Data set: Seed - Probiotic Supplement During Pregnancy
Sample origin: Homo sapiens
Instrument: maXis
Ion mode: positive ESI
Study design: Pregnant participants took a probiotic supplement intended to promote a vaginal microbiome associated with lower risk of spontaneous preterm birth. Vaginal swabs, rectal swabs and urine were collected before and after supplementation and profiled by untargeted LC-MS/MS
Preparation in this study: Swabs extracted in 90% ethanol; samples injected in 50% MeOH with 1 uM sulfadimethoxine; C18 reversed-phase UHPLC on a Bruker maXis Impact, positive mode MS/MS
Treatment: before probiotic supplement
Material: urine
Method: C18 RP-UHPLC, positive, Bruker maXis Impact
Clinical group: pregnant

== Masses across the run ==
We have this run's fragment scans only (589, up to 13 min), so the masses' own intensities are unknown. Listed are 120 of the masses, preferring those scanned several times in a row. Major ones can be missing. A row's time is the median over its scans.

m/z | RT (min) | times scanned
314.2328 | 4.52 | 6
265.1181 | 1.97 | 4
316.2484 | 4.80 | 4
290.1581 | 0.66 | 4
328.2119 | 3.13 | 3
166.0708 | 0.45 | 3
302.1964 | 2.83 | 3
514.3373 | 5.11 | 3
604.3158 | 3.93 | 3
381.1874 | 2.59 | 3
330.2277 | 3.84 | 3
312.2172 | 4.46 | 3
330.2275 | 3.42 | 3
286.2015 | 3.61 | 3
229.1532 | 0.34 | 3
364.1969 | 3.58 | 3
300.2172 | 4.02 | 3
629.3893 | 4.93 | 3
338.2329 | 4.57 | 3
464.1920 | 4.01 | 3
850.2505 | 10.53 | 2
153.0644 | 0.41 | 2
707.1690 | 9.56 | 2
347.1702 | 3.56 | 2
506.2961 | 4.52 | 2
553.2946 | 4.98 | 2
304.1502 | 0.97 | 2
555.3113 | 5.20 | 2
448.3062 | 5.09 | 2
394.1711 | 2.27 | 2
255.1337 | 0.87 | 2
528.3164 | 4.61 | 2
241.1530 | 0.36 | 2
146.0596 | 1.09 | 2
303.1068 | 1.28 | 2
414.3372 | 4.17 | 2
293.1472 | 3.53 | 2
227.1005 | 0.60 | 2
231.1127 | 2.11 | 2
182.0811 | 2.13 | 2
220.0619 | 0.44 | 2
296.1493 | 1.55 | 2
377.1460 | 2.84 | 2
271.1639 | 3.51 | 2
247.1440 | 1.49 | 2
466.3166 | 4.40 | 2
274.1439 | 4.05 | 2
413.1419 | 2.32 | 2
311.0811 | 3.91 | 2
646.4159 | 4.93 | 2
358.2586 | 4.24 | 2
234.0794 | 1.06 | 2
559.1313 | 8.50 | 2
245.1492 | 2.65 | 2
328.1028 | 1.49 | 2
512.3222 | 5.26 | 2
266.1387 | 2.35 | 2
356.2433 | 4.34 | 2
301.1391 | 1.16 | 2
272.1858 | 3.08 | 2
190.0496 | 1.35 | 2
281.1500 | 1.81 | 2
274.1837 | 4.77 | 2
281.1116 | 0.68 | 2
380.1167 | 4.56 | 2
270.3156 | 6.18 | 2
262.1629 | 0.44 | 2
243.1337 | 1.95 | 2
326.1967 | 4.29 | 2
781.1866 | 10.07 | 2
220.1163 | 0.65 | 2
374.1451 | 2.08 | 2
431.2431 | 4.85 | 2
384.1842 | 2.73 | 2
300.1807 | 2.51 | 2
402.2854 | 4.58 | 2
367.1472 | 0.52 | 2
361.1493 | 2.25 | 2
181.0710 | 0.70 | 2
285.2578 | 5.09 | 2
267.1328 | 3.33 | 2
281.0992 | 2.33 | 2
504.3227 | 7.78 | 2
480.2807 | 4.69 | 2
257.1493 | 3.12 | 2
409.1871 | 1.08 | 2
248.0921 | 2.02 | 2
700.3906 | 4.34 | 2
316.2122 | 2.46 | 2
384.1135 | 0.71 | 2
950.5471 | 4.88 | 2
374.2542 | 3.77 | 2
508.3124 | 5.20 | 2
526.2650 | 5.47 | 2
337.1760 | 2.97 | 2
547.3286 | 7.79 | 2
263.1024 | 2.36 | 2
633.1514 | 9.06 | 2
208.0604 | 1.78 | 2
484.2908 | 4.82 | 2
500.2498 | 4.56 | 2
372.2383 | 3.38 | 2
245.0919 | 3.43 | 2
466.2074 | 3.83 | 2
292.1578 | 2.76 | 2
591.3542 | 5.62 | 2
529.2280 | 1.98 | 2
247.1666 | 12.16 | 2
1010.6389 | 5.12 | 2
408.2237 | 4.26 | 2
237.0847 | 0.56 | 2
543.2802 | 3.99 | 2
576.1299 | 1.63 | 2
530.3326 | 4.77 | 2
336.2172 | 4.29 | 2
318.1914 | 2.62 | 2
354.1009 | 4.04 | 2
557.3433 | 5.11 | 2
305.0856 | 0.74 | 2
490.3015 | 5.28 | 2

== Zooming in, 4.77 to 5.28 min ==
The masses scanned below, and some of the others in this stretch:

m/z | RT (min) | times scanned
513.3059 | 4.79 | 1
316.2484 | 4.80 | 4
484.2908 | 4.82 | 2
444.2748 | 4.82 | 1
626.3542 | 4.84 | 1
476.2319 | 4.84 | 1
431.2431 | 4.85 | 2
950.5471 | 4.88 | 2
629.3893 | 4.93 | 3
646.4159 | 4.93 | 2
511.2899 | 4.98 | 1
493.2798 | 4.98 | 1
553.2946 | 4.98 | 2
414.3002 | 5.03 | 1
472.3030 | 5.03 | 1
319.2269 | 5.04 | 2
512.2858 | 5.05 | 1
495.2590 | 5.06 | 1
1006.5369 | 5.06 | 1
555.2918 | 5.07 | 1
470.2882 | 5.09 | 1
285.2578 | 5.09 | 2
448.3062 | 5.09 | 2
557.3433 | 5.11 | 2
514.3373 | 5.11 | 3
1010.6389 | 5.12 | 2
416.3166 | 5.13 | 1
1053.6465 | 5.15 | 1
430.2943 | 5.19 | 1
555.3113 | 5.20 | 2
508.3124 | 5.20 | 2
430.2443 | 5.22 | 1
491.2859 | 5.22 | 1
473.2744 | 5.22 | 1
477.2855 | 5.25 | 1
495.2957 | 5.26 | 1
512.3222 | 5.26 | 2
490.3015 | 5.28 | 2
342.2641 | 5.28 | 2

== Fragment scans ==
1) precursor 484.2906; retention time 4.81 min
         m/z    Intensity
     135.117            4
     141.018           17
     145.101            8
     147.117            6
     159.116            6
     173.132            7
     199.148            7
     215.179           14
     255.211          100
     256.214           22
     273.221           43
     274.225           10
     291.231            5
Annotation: Likely Androsterone glucuronide, CC12CCC3C(CCC4CC(OC5OC(C(=O)O)C(O)C(O)C5O)CCC43C)C1CCC2=O or a close isomer (C25H38O8, [M+NH4]+). Likely class: Steroids and steroid derivatives.
Fragment ions: 135.117 = C10H15+; 141.018 = C6H5O4+; 145.101 = C11H13+; 147.117 = C11H15+; 159.116 = C12H15+; 173.132 = C13H17+; 199.148 = C15H19+; 215.179 = C16H23+; 255.211 = C19H27+; 273.221 = C19H29O+; 291.231 = C19H31O2+

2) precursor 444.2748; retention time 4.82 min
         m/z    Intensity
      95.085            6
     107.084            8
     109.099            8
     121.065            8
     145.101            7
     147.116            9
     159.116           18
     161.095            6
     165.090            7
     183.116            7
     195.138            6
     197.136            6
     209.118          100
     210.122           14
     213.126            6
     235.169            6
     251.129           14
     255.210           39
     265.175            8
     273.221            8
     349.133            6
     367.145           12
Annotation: Best ion formula, uncertain: C26H38NO5+. This scan alone may not settle the call.
Fragment ions: 95.085 = C7H11+; 121.065 = C8H9O+; 145.101 = C11H13+; 147.116 = C11H15+; 159.116 = C12H15+; 161.095 = C11H13O+; 165.090 = C10H13O2+; 183.116 = C14H15+; 195.138 = C12H19O2+; 209.118 = C15H15N+•; 213.126 = C15H17O+; 235.169 = C15H23O2+; 251.129 = C17H17NO+•; 255.210 = C19H27+; 273.221 = C19H29O+

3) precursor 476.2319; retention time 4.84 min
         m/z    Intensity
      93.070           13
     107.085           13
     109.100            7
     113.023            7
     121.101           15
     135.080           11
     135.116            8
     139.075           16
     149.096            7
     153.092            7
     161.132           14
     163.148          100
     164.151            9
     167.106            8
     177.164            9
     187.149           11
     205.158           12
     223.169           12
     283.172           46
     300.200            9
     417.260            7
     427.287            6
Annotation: By mass alone: 163.148 C12H19+, 161.132 C12H17+, 149.096 C10H13O+, 135.116 C10H15+, 121.101 C9H13+, 113.023 C5H5O3+, 109.100 C8H13+, 107.085 C8H11+, 93.070 C7H9+. No formula scored well. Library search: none.

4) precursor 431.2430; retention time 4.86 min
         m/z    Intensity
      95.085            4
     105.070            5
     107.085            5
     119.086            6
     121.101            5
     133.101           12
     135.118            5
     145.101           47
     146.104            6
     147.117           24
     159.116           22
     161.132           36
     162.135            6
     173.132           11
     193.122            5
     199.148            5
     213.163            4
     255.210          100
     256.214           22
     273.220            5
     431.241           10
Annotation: Comes out with scan 1, and together they fit one molecule, C25H38O8, as [M+NH4]+ there and [M+H-2H2O]+ here. Likely Androsterone glucuronide, CC12CCC3C(CCC4CC(OC5OC(C(=O)O)C(O)C(O)C5O)CCC43C)C1CCC2=O or a close isomer (C25H38O8, [M+H-2H2O]+). Likely class: Steroids and steroid derivatives.
Fragment ions: 95.085 = C7H11+; 105.070 = C8H9+; 107.085 = C8H11+; 119.086 = C9H11+; 121.101 = C9H13+; 133.101 = C10H13+; 145.101 = C11H13+; 147.117 = C11H15+; 159.116 = C12H15+; 161.132 = C12H17+; 173.132 = C13H17+; 193.122 = C12H17O2+; 199.148 = C15H19+; 213.163 = C16H21+; 255.210 = C19H27+; 273.220 = C19H29O+; 431.241 = C25H35O6+ (precursor)

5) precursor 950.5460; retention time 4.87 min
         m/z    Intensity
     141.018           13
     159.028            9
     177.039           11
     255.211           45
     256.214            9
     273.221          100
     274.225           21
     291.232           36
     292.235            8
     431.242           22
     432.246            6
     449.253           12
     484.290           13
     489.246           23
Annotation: Elutes with scan 1, and the two masses fit one molecule, C25H38O8, as [M+NH4]+ there and [2M+NH4]+ here. Likely Androsterone glucuronide, CC12CCC3C(CCC4CC(OC5OC(C(=O)O)C(O)C(O)C5O)CCC43C)C1CCC2=O or a close isomer (C25H38O8, [2M+NH4]+). Likely class: Steroids and steroid derivatives. Another ion of the same compound would help confirm this.
Fragment ions: 141.018 = C6H5O4+; 159.028 = C6H7O5+; 177.039 = C6H9O6+; 255.211 = C19H27+; 273.221 = C19H29O+; 291.232 = C19H31O2+; 431.242 = C25H35O6+; 449.253 = C25H37O7+; 484.290 = C25H42NO8+; 489.246 = C27H37O8+

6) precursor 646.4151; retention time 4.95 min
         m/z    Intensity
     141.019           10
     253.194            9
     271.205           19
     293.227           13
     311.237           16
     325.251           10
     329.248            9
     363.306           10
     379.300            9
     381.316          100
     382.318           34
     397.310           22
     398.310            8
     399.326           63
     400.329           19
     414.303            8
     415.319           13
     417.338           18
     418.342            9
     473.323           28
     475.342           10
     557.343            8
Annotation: Best ion formula, uncertain: C33H60NO11+.

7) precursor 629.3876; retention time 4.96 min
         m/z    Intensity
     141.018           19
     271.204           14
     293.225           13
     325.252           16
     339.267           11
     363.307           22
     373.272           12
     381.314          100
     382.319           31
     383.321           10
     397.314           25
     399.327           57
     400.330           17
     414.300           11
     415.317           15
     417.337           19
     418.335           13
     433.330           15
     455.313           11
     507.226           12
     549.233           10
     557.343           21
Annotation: Ion C33H57O11+, likely [M+H]+ of C33H56O11; structure open.

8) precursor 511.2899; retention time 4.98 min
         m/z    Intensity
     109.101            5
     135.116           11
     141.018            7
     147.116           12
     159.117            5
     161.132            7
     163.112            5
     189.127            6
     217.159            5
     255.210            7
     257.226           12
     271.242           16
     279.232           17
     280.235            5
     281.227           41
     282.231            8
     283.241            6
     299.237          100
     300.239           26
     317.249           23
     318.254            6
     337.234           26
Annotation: [M+H]+ of C27H42O9; a weak lead is 17alpha-hydroxypregnanolone glucuronide, CC(=O)C1(O)CCC2C3CCC4CC(OC5OC(C(=O)O)C(O)C(O)C5O)CCC4(C)C3CCC21C or something close to it. Likely class: Steroids and steroid derivatives.
Fragment ions: 109.101 = C8H13+; 135.116 = C10H15+; 141.018 = C6H5O4+; 147.116 = C11H15+; 159.117 = C12H15+; 161.132 = C12H17+; 163.112 = C11H15O+; 189.127 = C13H17O+; 217.159 = C15H21O+; 255.210 = C19H27+; 257.226 = C19H29+; 271.242 = C20H31+; 279.232 = C18H31O2+; 281.227 = C21H29+; 283.241 = C21H31+; 299.237 = C21H31O+
Structure candidates for C27H42O9 [M+H]+, most likely first: 17alpha-hydroxypregnanolone glucuronide, CC(=O)C1(O)CCC2C3CCC4CC(OC5OC(C(=O)O)C(O)C(O)C5O)CCC4(C)C3CCC21C (0.41); CC12CCC(O)CC1CCC1C2CCC2(C)C(C(=O)COC3OC(C(=O)O)C(O)C(O)C3O)CCC12 (0.06); none of these (0.53)

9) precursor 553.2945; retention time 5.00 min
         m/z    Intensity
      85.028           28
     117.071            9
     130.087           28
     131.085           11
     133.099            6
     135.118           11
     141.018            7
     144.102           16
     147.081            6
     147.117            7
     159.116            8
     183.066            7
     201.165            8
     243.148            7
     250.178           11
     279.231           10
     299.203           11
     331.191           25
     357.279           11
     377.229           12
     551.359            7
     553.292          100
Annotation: By mass alone: 159.116 C12H15+, 147.117 C11H15+, 131.085 C10H11+, 85.028 C4H5O2+. No formula scored well. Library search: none.

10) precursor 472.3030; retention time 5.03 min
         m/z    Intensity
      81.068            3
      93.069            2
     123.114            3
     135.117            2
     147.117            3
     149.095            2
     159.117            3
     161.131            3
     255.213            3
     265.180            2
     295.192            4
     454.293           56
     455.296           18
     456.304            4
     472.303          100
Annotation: Best ion formula, uncertain: C26H43NNaO5+. This scan alone may not settle the call.
Fragment ions: 93.069 = C7H9+; 135.117 = C10H15+; 147.117 = C11H15+; 149.095 = C10H13O+; 159.117 = C12H15+; 265.180 = C16H25O3+; 454.293 = C26H41NNaO4+ (loss of H2O); 472.303 = C26H43NNaO5+ (precursor)

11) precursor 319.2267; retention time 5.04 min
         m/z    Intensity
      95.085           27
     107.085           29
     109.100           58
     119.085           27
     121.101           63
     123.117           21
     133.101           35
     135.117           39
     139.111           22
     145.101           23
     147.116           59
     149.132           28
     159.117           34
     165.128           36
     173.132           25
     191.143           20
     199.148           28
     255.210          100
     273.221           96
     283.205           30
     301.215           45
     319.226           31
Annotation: The ion is C20H31O3+. Likely class: Prenol lipids.
Fragment ions: 95.085 = C7H11+; 107.085 = C8H11+; 109.100 = C8H13+; 119.085 = C9H11+; 121.101 = C9H13+; 123.117 = C9H15+; 133.101 = C10H13+; 135.117 = C10H15+; 139.111 = C9H15O+; 145.101 = C11H13+; 147.116 = C11H15+; 149.132 = C11H17+; 159.117 = C12H15+; 165.128 = C11H17O+; 173.132 = C13H17+; 191.143 = C13H19O+; 199.148 = C15H19+; 255.210 = C19H27+ (loss of CH2O2 + H2O); 273.221 = C19H29O+ (loss of CH2O2); 283.205 = C20H27O+ (loss of 2 H2O); 301.215 = C20H29O2+ (loss of H2O); 319.226 = C20H31O3+ (precursor)

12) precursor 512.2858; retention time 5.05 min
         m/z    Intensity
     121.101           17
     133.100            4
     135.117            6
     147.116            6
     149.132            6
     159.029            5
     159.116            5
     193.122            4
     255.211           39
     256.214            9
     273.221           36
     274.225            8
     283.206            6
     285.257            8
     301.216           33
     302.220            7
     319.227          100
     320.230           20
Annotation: Ion C26H42NO9+, likely [M+NH4]+ of C26H38O9; structure open.
Fragment ions: 121.101 = C9H13+; 133.100 = C10H13+; 135.117 = C10H15+; 147.116 = C11H15+; 149.132 = C11H17+; 159.029 = C6H7O5+; 159.116 = C12H15+; 193.122 = C12H17O2+; 255.211 = C19H27+; 273.221 = C19H29O+; 283.206 = C20H27O+; 285.257 = C21H33+; 301.216 = C20H29O2+; 319.227 = C20H31O3+

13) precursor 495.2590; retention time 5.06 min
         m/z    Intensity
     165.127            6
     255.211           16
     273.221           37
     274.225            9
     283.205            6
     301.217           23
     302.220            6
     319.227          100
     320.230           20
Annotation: Appears at about the same time as scan 12, and together they fit one molecule, C26H38O9, as [M+NH4]+ there and [M+H]+ here. So this ion is probably C26H39O9+.
Fragment ions: 165.127 = C11H17O+; 255.211 = C19H27+; 273.221 = C19H29O+; 283.205 = C20H27O+; 301.217 = C20H29O2+; 319.227 = C20H31O3+
Structure candidates for C26H38O9 [M+H]+, most likely first: CC12CCC3C(CCC4C(C)(C(=O)OC5OC(C(=O)O)C(O)C(O)C5O)CCCC34C)(CC1=O)C2 (in silico) (0.11); none of these (0.89)

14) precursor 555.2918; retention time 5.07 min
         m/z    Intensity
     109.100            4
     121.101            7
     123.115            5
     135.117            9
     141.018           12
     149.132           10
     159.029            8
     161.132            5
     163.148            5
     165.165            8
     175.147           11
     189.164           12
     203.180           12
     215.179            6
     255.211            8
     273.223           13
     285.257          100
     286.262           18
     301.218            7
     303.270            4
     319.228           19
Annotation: By mass alone: 161.132 C12H17+, 149.132 C11H17+, 135.117 C10H15+, 121.101 C9H13+. No formula scored well. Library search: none.

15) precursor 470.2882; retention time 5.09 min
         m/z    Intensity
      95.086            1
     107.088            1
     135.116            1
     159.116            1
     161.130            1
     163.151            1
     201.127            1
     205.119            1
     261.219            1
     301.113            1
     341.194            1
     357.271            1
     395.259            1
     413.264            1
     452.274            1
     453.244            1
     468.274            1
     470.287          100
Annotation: Best ion formula, uncertain: C26H41NNaO5+. This scan alone may not settle the call.
Fragment ions: 95.086 = C7H11+; 135.116 = C10H15+; 159.116 = C12H15+; 201.127 = C14H17O+; 205.119 = C11H18NaO2+; 341.194 = C19H28NNaO3+•; 395.259 = C26H35O3+; 413.264 = C24H38NaO4+ (loss of C2H3NO); 452.274 = C26H39NNaO4+ (loss of H2O); 470.287 = C26H41NNaO5+ (precursor)

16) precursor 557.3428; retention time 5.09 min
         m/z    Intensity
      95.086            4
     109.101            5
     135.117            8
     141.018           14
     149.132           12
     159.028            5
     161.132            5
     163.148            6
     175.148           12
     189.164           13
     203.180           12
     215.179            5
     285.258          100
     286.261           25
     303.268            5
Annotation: Ion C28H49N2O9+, likely [M+NH4]+ of C28H45NO9; structure open. Likely class: Steroids and steroid derivatives.
Fragment ions: 95.086 = C7H11+; 109.101 = C8H13+; 135.117 = C10H15+; 141.018 = C6H5O4+; 149.132 = C11H17+; 159.028 = C6H7O5+; 161.132 = C12H17+; 163.148 = C12H19+; 175.148 = C13H19+; 189.164 = C14H21+; 203.180 = C15H23+; 215.179 = C16H23+; 285.258 = C21H33+; 303.268 = C21H35O+
Structure candidates for C28H45NO9 [M+NH4]+, most likely first: CC(OC1OC(C(=O)O)C(O)C(O)C1O)C1CCC2C3CCC4CC(OC(N)=O)CCC4(C)C3CCC12C (in silico) (0.07); CC(OC(N)=O)C1CCC2C3CCC4CC(OC5OC(C(=O)O)C(O)C(O)C5O)CCC4(C)C3CCC12C (in silico) (0.03); none of these (0.90)

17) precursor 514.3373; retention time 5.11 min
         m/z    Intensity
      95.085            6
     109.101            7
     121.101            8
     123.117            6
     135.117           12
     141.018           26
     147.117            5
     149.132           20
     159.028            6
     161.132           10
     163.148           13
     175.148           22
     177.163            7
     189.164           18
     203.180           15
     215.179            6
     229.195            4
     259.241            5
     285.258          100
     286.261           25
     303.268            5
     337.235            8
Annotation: [M+NH4]+ of C27H44O8; a weak lead is Pregnanediol glucuronide, CC(O)C1CCC2C3CCC4CC(OC5OC(C(=O)O)C(O)C(O)C5O)CCC4(C)C3CCC12C or something close to it.
Fragment ions: 95.085 = C7H11+; 109.101 = C8H13+; 121.101 = C9H13+; 123.117 = C9H15+; 135.117 = C10H15+; 141.018 = C6H5O4+; 147.117 = C11H15+; 149.132 = C11H17+; 159.028 = C6H7O5+; 161.132 = C12H17+; 163.148 = C12H19+; 175.148 = C13H19+; 177.163 = C13H21+; 189.164 = C14H21+; 203.180 = C15H23+; 215.179 = C16H23+; 229.195 = C17H25+; 259.241 = C19H31+; 285.258 = C21H33+; 303.268 = C21H35O+; 337.235 = C20H33O4+

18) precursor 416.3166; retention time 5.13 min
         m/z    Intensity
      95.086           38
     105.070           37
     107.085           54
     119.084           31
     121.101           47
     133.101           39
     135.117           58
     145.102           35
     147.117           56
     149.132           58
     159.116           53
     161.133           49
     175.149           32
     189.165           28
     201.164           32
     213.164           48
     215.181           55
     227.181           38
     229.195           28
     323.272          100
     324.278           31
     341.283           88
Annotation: The ion is C26H42NO3+. Likely class: Steroids and steroid derivatives.
Fragment ions: 95.086 = C7H11+; 105.070 = C8H9+; 107.085 = C8H11+; 121.101 = C9H13+; 133.101 = C10H13+; 135.117 = C10H15+; 147.117 = C11H15+; 149.132 = C11H17+; 159.116 = C12H15+; 161.133 = C12H17+; 201.164 = C15H21+; 213.164 = C16H21+; 229.195 = C17H25+; 323.272 = C24H35+ (loss of C2H7NO3); 341.283 = C24H37O+ (loss of C2H5NO2)

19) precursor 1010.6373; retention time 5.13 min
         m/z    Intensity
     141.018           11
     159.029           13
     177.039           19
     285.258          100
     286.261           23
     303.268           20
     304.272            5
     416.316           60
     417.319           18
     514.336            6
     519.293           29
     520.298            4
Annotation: Comes out with scan 17, and the two masses fit one molecule, C27H44O8, as [M+NH4]+ there and [2M+NH4]+ here. So this ion is probably C54H92NO16+.
Fragment ions: 141.018 = C6H5O4+; 159.029 = C6H7O5+; 177.039 = C6H9O6+; 285.258 = C21H33+; 303.268 = C21H35O+; 416.316 = C26H42NO3+; 514.336 = C27H48NO8+; 519.293 = C29H43O8+

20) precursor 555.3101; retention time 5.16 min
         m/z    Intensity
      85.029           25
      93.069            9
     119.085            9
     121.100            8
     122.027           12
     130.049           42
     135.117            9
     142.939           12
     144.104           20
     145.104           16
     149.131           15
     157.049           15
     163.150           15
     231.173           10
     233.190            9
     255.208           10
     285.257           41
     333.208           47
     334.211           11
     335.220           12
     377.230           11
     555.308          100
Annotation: By mass alone: 149.131 C11H17+, 135.117 C10H15+, 130.049 C5H8NO3+, 121.100 C9H13+, 119.085 C9H11+, 93.069 C7H9+, 85.029 C4H5O2+. Tentative formulas, best first: C28H47N2O7S+ 0.12. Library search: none.

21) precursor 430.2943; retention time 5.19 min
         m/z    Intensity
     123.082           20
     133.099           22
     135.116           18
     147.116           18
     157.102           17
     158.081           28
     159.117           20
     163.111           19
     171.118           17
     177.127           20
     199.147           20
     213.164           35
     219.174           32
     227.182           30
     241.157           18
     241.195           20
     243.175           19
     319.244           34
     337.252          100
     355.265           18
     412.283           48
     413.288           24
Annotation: The ion is C26H40NO4+.
Fragment ions: 135.116 = C10H15+; 147.116 = C11H15+; 157.102 = C12H13+; 158.081 = C7H12NO3+; 159.117 = C12H15+; 163.111 = C11H15O+; 177.127 = C12H17O+; 199.147 = C15H19+; 213.164 = C16H21+; 219.174 = C15H23O+; 241.157 = C17H21O+; 241.195 = C18H25+; 337.252 = C24H33O+ (loss of C2H7NO3); 412.283 = C26H38NO3+ (loss of H2O)

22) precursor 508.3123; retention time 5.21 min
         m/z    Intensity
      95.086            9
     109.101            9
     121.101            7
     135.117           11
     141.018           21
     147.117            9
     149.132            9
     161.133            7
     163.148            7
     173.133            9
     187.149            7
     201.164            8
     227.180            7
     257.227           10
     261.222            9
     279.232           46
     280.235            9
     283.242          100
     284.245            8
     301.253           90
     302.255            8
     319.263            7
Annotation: Ion C24H46NO10+, likely [M+NH4]+ of C24H42O10; structure open. Another ion of the same compound would help confirm this.
Fragment ions: 95.086 = C7H11+; 109.101 = C8H13+; 121.101 = C9H13+; 135.117 = C10H15+; 141.018 = C6H5O4+; 147.117 = C11H15+; 149.132 = C11H17+; 161.133 = C12H17+; 163.148 = C12H19+; 173.133 = C13H17+; 187.149 = C14H19+; 201.164 = C15H21+; 227.180 = C17H23+; 261.222 = C18H29O+; 279.232 = C18H31O2+; 283.242 = C21H31+; 301.253 = C21H33O+; 319.263 = C21H35O2+

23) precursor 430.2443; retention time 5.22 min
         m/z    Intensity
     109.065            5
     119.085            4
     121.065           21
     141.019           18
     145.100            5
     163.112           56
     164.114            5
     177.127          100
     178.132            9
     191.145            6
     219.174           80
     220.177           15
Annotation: Best ion formula, uncertain: C21H36NO8+. The call may need more than this one scan.
Fragment ions: 109.065 = C7H9O+; 119.085 = C9H11+; 121.065 = C8H9O+; 141.019 = C6H5O4+; 145.100 = C11H13+; 163.112 = C11H15O+; 177.127 = C12H17O+; 219.174 = C15H23O+

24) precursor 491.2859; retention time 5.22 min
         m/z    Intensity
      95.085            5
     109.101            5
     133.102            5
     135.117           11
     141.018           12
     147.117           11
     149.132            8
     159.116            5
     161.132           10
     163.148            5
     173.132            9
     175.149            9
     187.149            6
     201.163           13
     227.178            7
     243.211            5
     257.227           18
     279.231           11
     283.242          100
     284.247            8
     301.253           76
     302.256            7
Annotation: Appears at about the same time as scan 22, and together they fit one molecule, C24H42O10, as [M+NH4]+ there and [M+H]+ here. The ion is then C24H43O10+.
Fragment ions: 95.085 = C7H11+; 109.101 = C8H13+; 133.102 = C10H13+; 135.117 = C10H15+; 141.018 = C6H5O4+; 147.117 = C11H15+; 149.132 = C11H17+; 159.116 = C12H15+; 161.132 = C12H17+; 163.148 = C12H19+; 173.132 = C13H17+; 187.149 = C14H19+; 201.163 = C15H21+; 227.178 = C17H23+; 243.211 = C18H27+; 257.227 = C19H29+; 279.231 = C18H31O2+; 283.242 = C21H31+; 301.253 = C21H33O+

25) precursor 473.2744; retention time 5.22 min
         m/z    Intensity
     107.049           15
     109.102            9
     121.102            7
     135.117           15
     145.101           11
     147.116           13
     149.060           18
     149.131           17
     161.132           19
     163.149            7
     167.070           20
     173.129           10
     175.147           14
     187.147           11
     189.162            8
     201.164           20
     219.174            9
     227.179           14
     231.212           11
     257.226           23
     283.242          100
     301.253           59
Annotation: Best ion formula, uncertain: C24H41O9+. Another ion of the same compound would help confirm this.
Fragment ions: 107.049 = C7H7O+; 109.102 = C8H13+; 121.102 = C9H13+; 135.117 = C10H15+; 145.101 = C11H13+; 147.116 = C11H15+; 149.060 = C9H9O2+; 161.132 = C12H17+; 163.149 = C12H19+; 167.070 = C9H11O3+; 175.147 = C13H19+; 187.147 = C14H19+; 189.162 = C14H21+; 201.164 = C15H21+; 219.174 = C15H23O+; 227.179 = C17H23+; 257.226 = C19H29+; 283.242 = C21H31+; 301.253 = C21H33O+

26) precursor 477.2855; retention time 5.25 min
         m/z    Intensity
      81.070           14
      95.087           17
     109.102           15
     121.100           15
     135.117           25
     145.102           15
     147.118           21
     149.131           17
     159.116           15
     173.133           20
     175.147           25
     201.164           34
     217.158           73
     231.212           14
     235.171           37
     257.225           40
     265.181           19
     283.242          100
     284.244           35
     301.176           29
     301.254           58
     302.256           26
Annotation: Best ion formula, uncertain: C27H41O7+.
Fragment ions: 81.070 = C6H9+; 135.117 = C10H15+; 149.131 = C11H17+; 159.116 = C12H15+; 173.133 = C13H17+; 175.147 = C13H19+; 201.164 = C15H21+; 217.158 = C15H21O+; 257.225 = C19H29+; 265.181 = C16H25O3+; 283.242 = C21H31+

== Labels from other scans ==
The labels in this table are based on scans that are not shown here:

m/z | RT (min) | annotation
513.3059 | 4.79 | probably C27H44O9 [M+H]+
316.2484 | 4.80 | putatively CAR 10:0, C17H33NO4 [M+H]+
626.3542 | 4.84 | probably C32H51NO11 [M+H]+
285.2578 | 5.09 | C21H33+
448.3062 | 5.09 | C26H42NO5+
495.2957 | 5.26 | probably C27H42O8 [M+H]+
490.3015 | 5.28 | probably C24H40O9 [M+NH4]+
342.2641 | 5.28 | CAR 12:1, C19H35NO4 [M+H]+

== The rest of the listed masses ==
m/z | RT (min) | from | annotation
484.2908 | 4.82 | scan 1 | likely Androsterone glucuronide or an isomer, C25H38O8 [M+NH4]+
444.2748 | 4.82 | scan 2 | tentatively C26H38NO5+
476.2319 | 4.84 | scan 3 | no label
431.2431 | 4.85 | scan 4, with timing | probably [M+H-2H2O]+ of the molecule that gives 484.2908 (likely Androsterone glucuronide or an isomer)
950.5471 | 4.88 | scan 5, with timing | probably [2M+NH4]+ of the molecule that gives 484.2908 (likely Androsterone glucuronide or an isomer)
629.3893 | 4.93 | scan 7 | probably C33H56O11 [M+H]+
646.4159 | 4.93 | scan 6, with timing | probably [M+NH4]+ of the molecule that gives 629.3893 (C33H56O11)
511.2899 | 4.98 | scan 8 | tentatively 17alpha-hydroxypregnanolone glucuronide or an isomer, C27H42O9 [M+H]+
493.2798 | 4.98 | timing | probably [M+H-H2O]+ of the molecule that gives 511.2899 (tentatively 17alpha-hydroxypregnanolone glucuronide or an isomer)
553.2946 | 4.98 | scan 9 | no label
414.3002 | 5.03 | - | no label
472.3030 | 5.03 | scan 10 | tentatively C26H43NNaO5+
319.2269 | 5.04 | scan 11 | C20H31O3+
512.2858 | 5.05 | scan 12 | probably C26H38O9 [M+NH4]+
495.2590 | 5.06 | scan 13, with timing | probably [M+H]+ of the molecule that gives 512.2858 (C26H38O9)
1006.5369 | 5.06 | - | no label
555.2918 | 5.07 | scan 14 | no label
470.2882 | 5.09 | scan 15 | tentatively C26H41NNaO5+
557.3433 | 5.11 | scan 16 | probably C28H45NO9 [M+NH4]+
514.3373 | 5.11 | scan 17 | tentatively Pregnanediol glucuronide or an isomer, C27H44O8 [M+NH4]+
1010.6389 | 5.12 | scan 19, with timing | probably [2M+NH4]+ of the molecule that gives 514.3373 (tentatively Pregnanediol glucuronide or an isomer)
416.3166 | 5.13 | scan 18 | C26H42NO3+
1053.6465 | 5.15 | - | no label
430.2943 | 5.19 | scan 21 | C26H40NO4+
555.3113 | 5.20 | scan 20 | no label
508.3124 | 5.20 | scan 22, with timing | probably [M+NH4]+ of the molecule that gives 491.2859 (C24H42O10)
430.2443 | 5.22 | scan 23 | tentatively C21H36NO8+
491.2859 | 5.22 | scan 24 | probably C24H42O10 [M+H]+
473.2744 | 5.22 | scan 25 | tentatively C24H41O9+
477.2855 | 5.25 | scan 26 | tentatively C27H41O7+
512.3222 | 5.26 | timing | probably [M+NH4]+ of the molecule that gives 495.2957 (C27H42O8)

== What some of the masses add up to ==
- At 4.82 min, 3 masses probably come from one molecule, likely Androsterone glucuronide or an isomer (C25H38O8): 484.2908 [M+NH4]+, 431.2431 [M+H-2H2O]+ and 950.5471 [2M+NH4]+.
- At 4.93 min, 2 masses probably come from one molecule, C33H56O11: 629.3893 [M+H]+ and 646.4159 [M+NH4]+.
- At 4.98 min, 2 masses probably come from one molecule, tentatively 17alpha-hydroxypregnanolone glucuronide or an isomer (C27H42O9): 511.2899 [M+H]+ and 493.2798 [M+H-H2O]+.
- At 5.05 min, 2 masses probably come from one molecule, C26H38O9: 512.2858 [M+NH4]+ and 495.2590 [M+H]+.
- At 5.11 min, 2 masses probably come from one molecule, tentatively Pregnanediol glucuronide or an isomer (C27H44O8): 514.3373 [M+NH4]+ and 1010.6389 [2M+NH4]+.
- At 5.22 min, 2 masses probably come from one molecule, C24H42O10: 491.2859 [M+H]+ and 508.3124 [M+NH4]+.
- At 5.26 min, 2 masses probably come from one molecule, C27H42O8: 495.2957 [M+H]+ and 512.3222 [M+NH4]+.